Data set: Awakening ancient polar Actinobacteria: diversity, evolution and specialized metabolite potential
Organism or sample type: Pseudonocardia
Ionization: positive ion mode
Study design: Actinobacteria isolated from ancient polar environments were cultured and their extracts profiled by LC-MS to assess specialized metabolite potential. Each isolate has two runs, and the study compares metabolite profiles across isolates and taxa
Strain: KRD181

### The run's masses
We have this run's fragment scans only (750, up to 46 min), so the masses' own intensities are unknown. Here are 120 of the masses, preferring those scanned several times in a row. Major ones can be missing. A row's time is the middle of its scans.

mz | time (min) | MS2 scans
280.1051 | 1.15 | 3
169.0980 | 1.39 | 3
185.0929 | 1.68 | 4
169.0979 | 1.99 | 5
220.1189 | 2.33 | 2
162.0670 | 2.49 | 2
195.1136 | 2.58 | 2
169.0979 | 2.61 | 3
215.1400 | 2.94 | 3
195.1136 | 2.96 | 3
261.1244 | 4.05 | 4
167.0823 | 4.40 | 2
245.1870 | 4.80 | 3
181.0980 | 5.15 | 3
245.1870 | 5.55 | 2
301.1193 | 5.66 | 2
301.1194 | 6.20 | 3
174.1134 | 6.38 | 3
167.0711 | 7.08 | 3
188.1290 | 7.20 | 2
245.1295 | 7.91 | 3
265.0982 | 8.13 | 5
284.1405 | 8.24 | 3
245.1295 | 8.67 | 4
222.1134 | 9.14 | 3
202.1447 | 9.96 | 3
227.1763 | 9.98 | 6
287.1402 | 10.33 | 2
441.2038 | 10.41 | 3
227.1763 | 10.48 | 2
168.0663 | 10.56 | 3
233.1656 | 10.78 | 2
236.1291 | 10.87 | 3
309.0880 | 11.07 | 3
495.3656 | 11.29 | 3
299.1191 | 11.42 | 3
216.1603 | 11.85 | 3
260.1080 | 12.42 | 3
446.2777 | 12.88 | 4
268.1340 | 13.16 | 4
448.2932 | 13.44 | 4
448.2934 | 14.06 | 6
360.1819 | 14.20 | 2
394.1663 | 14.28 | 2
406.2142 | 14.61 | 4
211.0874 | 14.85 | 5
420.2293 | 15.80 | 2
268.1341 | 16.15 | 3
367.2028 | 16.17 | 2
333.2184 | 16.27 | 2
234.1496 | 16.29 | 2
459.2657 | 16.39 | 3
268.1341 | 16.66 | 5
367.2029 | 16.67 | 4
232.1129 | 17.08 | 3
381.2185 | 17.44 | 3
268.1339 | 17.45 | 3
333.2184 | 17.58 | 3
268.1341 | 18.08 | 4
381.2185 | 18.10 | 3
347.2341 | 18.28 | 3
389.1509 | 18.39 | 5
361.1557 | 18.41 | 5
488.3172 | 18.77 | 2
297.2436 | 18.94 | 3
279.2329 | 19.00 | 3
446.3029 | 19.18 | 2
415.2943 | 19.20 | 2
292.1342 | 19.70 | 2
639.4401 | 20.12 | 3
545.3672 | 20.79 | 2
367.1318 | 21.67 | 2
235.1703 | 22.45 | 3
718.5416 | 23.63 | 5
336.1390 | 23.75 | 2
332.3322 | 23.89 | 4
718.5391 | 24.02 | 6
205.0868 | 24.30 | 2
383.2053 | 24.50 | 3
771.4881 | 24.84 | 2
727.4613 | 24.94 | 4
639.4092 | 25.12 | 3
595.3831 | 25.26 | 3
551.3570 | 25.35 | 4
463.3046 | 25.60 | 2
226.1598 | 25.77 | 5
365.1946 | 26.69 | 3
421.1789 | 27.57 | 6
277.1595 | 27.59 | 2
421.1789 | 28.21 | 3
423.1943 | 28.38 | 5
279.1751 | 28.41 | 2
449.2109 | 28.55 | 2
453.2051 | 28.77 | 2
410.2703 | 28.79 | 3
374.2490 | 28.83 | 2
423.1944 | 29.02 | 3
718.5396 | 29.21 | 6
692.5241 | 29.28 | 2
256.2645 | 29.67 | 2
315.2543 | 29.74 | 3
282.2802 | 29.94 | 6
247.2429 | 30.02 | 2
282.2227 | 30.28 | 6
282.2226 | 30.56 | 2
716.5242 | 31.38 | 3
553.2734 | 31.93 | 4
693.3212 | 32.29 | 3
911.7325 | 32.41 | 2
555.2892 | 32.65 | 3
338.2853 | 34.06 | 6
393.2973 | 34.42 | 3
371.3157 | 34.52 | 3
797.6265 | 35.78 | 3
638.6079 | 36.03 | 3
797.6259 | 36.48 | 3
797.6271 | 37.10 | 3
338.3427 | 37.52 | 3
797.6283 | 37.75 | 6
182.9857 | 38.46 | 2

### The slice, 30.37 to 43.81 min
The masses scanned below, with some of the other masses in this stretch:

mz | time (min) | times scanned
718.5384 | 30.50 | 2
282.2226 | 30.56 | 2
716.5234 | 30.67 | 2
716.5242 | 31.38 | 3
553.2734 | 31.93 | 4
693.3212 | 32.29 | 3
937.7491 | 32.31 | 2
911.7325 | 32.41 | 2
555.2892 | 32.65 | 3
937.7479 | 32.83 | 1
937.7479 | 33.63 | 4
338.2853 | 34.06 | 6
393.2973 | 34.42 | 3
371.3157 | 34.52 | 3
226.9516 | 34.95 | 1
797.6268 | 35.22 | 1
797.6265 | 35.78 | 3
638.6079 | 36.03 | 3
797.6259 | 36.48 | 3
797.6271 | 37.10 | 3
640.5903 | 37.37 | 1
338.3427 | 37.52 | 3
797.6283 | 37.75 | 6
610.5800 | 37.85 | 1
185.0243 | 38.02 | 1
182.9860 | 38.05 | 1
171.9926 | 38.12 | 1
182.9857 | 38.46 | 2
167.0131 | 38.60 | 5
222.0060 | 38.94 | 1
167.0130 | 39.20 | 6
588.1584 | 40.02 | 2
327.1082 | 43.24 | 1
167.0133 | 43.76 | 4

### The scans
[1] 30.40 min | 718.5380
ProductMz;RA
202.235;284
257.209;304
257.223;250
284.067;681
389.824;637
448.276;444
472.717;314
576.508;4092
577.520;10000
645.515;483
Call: Fragments are those of a phosphatidylethanolamine. Mass fits PE 34:1, C39H76NO8P, as [M+H]+.
Annotated peaks: 577.520 = C37H69O4+

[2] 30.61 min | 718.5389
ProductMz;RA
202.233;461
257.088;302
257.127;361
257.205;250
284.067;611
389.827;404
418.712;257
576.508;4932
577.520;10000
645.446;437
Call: Fragments are those of a phosphatidylethanolamine. Mass fits PE 34:1, C39H76NO8P, as [M+H]+. Only the total of carbons and double bonds is known.
Annotated peaks: 577.520 = C37H69O4+

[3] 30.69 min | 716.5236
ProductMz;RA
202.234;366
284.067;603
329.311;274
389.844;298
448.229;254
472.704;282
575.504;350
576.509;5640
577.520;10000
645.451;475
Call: Ion formula C39H75NO8P+; adduct and structure open. A better scan would help confirm this. Estimated probability 0.90.
Annotated peaks: 645.451 = C35H66O8P+; 577.520 = C37H69O4+

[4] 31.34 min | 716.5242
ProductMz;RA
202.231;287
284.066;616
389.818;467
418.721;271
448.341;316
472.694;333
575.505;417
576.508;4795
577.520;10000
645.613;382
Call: Ion formula C39H75NO8P+; adduct and structure open. Estimated probability 0.97. Likely class: Glycerophospholipids.
Annotated peaks: 577.520 = C37H69O4+; 575.505 = C37H67O4+

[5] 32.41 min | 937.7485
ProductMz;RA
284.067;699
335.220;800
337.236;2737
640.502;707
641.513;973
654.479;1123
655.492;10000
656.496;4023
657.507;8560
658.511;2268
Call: Tentative composition C57H102NaO8+.
Annotated peaks: 655.492 = C39H68NaO6+; 337.236 = C18H34NaO4+; 335.220 = C18H32NaO4+

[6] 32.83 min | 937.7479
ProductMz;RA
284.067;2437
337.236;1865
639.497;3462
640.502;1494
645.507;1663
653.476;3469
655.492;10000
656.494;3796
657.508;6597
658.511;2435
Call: Tentative composition C57H102NaO8+.
Annotated peaks: 655.492 = C39H68NaO6+; 653.476 = C39H66NaO6+; 645.507 = C38H70NaO6+; 639.497 = C39H68NaO5+; 337.236 = C18H34NaO4+

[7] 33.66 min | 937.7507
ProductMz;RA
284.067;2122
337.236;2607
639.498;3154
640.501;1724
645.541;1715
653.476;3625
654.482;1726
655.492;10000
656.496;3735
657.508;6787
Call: Tentative composition C57H102NaO8+.
Annotated peaks: 653.476 = C39H66NaO6+; 337.236 = C18H34NaO4+

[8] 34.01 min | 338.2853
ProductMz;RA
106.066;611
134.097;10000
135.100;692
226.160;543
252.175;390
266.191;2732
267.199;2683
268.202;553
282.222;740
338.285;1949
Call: Ion formula C24H36N+; adduct and structure open. Estimated probability 1.00.
Annotated peaks: 338.285 = C24H36N+ precursor; 282.222 = C20H28N+; 267.199 = C19H25N+•; 266.191 = C19H24N+; 226.160 = C16H20N+; 134.097 = C9H12N+; 106.066 = C7H8N+

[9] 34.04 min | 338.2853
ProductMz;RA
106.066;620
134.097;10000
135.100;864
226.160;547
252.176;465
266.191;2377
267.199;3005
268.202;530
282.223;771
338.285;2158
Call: Ion formula C24H36N+; adduct and structure open. Estimated probability 1.00. Likely class: Benzene and substituted derivatives.
Annotated peaks: 338.285 = C24H36N+ precursor; 282.223 = C20H28N+; 267.199 = C19H25N+•; 266.191 = C19H24N+; 252.176 = C18H22N+; 226.160 = C16H20N+; 134.097 = C9H12N+; 106.066 = C7H8N+

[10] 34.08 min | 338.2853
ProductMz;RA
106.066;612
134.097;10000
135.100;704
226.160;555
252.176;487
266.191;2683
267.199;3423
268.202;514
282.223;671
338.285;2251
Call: Ion formula C24H36N+; adduct and structure open. Estimated probability 1.00. Likely class: Benzene and substituted derivatives.
Annotated peaks: 338.285 = C24H36N+ precursor; 282.223 = C20H28N+; 267.199 = C19H25N+•; 266.191 = C19H24N+; 252.176 = C18H22N+; 226.160 = C16H20N+; 134.097 = C9H12N+; 106.066 = C7H8N+

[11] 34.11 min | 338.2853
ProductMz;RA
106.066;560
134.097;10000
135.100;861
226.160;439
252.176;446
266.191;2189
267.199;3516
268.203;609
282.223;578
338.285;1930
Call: Ion formula C24H36N+; adduct and structure open. Estimated probability 1.00. Likely class: Benzene and substituted derivatives.
Annotated peaks: 338.285 = C24H36N+ precursor; 282.223 = C20H28N+; 267.199 = C19H25N+•; 266.191 = C19H24N+; 252.176 = C18H22N+; 226.160 = C16H20N+; 134.097 = C9H12N+; 106.066 = C7H8N+

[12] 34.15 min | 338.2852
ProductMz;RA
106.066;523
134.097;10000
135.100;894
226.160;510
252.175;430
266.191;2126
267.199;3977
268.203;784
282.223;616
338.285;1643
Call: Ion formula C24H36N+; adduct and structure open. Estimated probability 1.00. Likely class: Benzene and substituted derivatives.
Annotated peaks: 338.285 = C24H36N+ precursor; 282.223 = C20H28N+; 267.199 = C19H25N+•; 266.191 = C19H24N+; 252.175 = C18H22N+; 226.160 = C16H20N+; 134.097 = C9H12N+; 106.066 = C7H8N+

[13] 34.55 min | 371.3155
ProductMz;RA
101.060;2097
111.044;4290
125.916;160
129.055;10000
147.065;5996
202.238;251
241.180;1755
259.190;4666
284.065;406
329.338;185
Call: Formula C22H42O4, ion [M+H]+. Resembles Di(2-ethylhexyl) adipate (CCCCC(CC)COC(=O)CCCCC(=O)OCC(CC)CCCC) but not peak for peak; possibly an isomer. Belongs to Lipids and lipid-like molecules > Fatty Acyls.
Annotated peaks: 259.190 = C14H27O4+; 241.180 = C14H25O3+; 147.065 = C6H11O4+; 129.055 = C6H9O3+; 111.044 = C6H7O2+; 101.060 = C5H9O2+

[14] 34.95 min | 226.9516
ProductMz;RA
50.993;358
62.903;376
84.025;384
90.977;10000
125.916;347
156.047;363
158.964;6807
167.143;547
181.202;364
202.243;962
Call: Likely salt cluster ion. Estimated probability 0.65.

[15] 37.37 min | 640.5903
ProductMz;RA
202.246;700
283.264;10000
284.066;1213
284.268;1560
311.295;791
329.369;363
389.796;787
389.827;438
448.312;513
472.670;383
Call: Ion formula C39H78NO5+; adduct and structure open. Estimated probability 0.90.
Annotated peaks: 311.295 = C20H39O2+; 283.264 = C18H35O2+

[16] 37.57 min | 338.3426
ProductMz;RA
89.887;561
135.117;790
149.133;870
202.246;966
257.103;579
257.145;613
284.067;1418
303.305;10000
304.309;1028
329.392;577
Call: Tentative composition C22H44NO+. Estimated probability 0.87.
Annotated peaks: 303.305 = C22H39+; 149.133 = C11H17+; 135.117 = C10H15+

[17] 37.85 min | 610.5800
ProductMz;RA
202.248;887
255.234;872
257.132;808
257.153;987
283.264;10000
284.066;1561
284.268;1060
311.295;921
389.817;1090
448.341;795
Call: Tentative composition C38H76NO4+. Estimated probability 0.85.
Annotated peaks: 311.295 = C20H39O2+; 283.264 = C18H35O2+

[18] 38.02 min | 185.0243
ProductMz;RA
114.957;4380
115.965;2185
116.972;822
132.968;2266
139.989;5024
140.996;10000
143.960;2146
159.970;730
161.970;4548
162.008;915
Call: Likely inorganic or metal-containing ion. Estimated probability 0.80.

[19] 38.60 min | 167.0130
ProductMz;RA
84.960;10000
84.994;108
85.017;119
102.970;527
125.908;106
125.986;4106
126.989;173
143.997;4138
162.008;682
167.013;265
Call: Likely inorganic or metal-containing ion. Estimated probability 0.80.

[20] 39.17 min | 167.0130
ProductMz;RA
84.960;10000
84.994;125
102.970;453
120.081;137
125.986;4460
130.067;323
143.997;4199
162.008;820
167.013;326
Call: Likely inorganic or metal-containing ion. Estimated probability 0.80.

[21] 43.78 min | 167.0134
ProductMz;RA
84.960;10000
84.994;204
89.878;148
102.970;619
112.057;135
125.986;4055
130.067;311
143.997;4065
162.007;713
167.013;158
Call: Likely inorganic or metal-containing ion. Estimated probability 0.80.

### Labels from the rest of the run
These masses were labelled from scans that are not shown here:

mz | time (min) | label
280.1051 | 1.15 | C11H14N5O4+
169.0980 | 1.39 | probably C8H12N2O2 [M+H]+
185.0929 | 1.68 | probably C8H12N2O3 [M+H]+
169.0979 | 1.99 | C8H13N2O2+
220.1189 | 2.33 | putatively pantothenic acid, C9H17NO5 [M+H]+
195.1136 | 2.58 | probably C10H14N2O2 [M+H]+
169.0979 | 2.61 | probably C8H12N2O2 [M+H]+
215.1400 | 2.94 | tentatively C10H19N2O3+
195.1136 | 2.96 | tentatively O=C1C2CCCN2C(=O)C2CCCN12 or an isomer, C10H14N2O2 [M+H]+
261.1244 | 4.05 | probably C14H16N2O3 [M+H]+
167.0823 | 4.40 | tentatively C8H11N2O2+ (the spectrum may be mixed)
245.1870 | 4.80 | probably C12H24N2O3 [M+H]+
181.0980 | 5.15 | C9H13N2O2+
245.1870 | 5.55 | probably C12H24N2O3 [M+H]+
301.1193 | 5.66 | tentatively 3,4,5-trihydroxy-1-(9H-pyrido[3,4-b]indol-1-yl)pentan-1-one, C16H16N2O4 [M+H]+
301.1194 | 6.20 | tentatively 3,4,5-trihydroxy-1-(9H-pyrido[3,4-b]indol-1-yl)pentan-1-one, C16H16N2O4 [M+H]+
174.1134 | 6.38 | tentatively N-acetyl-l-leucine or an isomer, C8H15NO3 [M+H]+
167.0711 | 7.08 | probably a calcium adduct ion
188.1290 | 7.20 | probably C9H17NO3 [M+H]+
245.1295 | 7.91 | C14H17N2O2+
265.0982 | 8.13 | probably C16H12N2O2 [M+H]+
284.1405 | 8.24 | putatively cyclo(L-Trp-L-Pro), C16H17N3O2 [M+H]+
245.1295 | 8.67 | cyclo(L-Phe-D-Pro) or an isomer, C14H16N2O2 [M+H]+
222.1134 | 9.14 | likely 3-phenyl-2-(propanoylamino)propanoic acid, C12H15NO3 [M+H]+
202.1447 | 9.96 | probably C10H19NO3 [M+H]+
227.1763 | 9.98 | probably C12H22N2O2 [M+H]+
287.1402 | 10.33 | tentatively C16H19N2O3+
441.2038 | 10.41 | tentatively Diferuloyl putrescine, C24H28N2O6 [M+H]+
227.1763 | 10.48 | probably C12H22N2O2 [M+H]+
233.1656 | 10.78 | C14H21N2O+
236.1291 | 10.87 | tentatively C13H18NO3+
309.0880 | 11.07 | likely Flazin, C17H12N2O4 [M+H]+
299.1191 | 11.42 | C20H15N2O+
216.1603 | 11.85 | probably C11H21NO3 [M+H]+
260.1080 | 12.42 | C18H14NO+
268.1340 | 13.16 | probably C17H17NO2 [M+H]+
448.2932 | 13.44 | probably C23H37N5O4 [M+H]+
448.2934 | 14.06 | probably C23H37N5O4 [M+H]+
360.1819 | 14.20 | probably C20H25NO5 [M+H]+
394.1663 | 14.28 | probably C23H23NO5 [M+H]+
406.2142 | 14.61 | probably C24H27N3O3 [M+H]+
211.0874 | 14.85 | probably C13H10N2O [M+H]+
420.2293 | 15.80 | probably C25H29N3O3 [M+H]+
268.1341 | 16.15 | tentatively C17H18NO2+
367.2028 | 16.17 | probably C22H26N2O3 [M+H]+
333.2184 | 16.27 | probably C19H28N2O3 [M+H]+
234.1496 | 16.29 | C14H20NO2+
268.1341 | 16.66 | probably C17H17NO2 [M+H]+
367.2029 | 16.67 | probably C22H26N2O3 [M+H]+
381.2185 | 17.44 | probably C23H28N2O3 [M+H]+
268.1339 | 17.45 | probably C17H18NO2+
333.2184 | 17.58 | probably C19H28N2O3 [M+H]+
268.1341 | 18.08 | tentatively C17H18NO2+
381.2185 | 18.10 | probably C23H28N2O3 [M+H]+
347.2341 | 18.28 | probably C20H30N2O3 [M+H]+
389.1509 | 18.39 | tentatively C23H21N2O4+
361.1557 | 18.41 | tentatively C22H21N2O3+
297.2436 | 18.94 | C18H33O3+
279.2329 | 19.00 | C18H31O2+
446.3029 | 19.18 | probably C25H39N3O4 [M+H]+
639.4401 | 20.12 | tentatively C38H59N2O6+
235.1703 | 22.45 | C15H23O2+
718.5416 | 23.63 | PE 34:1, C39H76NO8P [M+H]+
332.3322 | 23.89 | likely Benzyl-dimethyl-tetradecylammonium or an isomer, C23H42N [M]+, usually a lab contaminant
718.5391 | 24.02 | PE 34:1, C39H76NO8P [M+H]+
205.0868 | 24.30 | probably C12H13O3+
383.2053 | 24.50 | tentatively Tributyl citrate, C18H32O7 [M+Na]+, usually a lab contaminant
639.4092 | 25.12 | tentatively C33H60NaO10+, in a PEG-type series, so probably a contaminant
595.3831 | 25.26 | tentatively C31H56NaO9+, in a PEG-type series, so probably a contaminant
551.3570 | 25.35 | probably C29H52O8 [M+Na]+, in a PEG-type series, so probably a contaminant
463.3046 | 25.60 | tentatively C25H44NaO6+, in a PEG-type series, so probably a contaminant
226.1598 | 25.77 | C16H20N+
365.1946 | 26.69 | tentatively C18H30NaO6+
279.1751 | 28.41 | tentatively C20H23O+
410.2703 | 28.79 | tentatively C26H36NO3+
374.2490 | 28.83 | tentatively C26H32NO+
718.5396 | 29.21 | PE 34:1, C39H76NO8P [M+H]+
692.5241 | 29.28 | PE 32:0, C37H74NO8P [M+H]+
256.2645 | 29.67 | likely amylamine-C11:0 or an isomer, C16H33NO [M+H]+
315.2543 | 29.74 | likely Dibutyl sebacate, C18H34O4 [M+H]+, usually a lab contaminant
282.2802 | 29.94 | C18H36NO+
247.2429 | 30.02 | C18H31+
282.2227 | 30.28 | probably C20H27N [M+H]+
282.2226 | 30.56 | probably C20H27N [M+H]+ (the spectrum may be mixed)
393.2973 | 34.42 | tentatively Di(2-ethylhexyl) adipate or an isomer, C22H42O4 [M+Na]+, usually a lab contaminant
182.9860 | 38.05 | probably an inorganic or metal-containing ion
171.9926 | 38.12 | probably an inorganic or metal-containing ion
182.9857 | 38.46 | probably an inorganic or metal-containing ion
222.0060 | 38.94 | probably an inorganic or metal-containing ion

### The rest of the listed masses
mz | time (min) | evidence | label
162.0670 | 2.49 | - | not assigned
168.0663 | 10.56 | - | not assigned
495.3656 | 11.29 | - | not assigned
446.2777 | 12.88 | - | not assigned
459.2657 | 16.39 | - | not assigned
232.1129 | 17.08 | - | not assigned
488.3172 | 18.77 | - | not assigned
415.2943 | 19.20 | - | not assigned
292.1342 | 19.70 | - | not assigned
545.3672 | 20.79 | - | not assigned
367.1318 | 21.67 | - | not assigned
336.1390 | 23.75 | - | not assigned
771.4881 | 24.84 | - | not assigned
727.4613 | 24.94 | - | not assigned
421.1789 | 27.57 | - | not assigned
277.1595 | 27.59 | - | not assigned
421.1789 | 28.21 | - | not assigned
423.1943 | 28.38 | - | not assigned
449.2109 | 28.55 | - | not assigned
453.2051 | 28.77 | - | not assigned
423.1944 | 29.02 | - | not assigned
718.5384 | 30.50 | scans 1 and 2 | PE 34:1, C39H76NO8P [M+H]+
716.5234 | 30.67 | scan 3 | probably C39H75NO8P+
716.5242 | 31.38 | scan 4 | C39H75NO8P+
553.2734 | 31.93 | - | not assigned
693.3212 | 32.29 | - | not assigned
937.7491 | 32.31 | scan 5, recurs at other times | tentatively C57H102NaO8+ (perhaps background, or a peak's tail)
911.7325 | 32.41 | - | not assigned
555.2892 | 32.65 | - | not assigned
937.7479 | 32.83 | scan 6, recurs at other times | tentatively C57H102NaO8+ (perhaps background, or a peak's tail)
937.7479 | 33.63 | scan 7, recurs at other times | tentatively C57H102NaO8+ (perhaps background, or a peak's tail)
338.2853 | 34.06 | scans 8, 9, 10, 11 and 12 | C24H36N+
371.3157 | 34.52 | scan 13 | tentatively Di(2-ethylhexyl) adipate or an isomer, C22H42O4 [M+H]+, usually a lab contaminant
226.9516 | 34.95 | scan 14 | probably a salt cluster ion
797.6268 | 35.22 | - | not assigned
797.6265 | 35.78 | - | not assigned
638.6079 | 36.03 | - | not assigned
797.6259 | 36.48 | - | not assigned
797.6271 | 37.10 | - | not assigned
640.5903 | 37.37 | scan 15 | C39H78NO5+
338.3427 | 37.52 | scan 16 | tentatively C22H44NO+
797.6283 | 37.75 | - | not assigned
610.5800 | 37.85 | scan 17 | tentatively C38H76NO4+
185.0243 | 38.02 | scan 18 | probably an inorganic or metal-containing ion
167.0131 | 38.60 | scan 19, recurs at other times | probably an inorganic or metal-containing ion (perhaps background, or a peak's tail)
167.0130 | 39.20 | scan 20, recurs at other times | probably an inorganic or metal-containing ion (perhaps background, or a peak's tail)
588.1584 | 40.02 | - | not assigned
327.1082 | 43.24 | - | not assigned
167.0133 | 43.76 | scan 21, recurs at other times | probably an inorganic or metal-containing ion (perhaps background, or a peak's tail)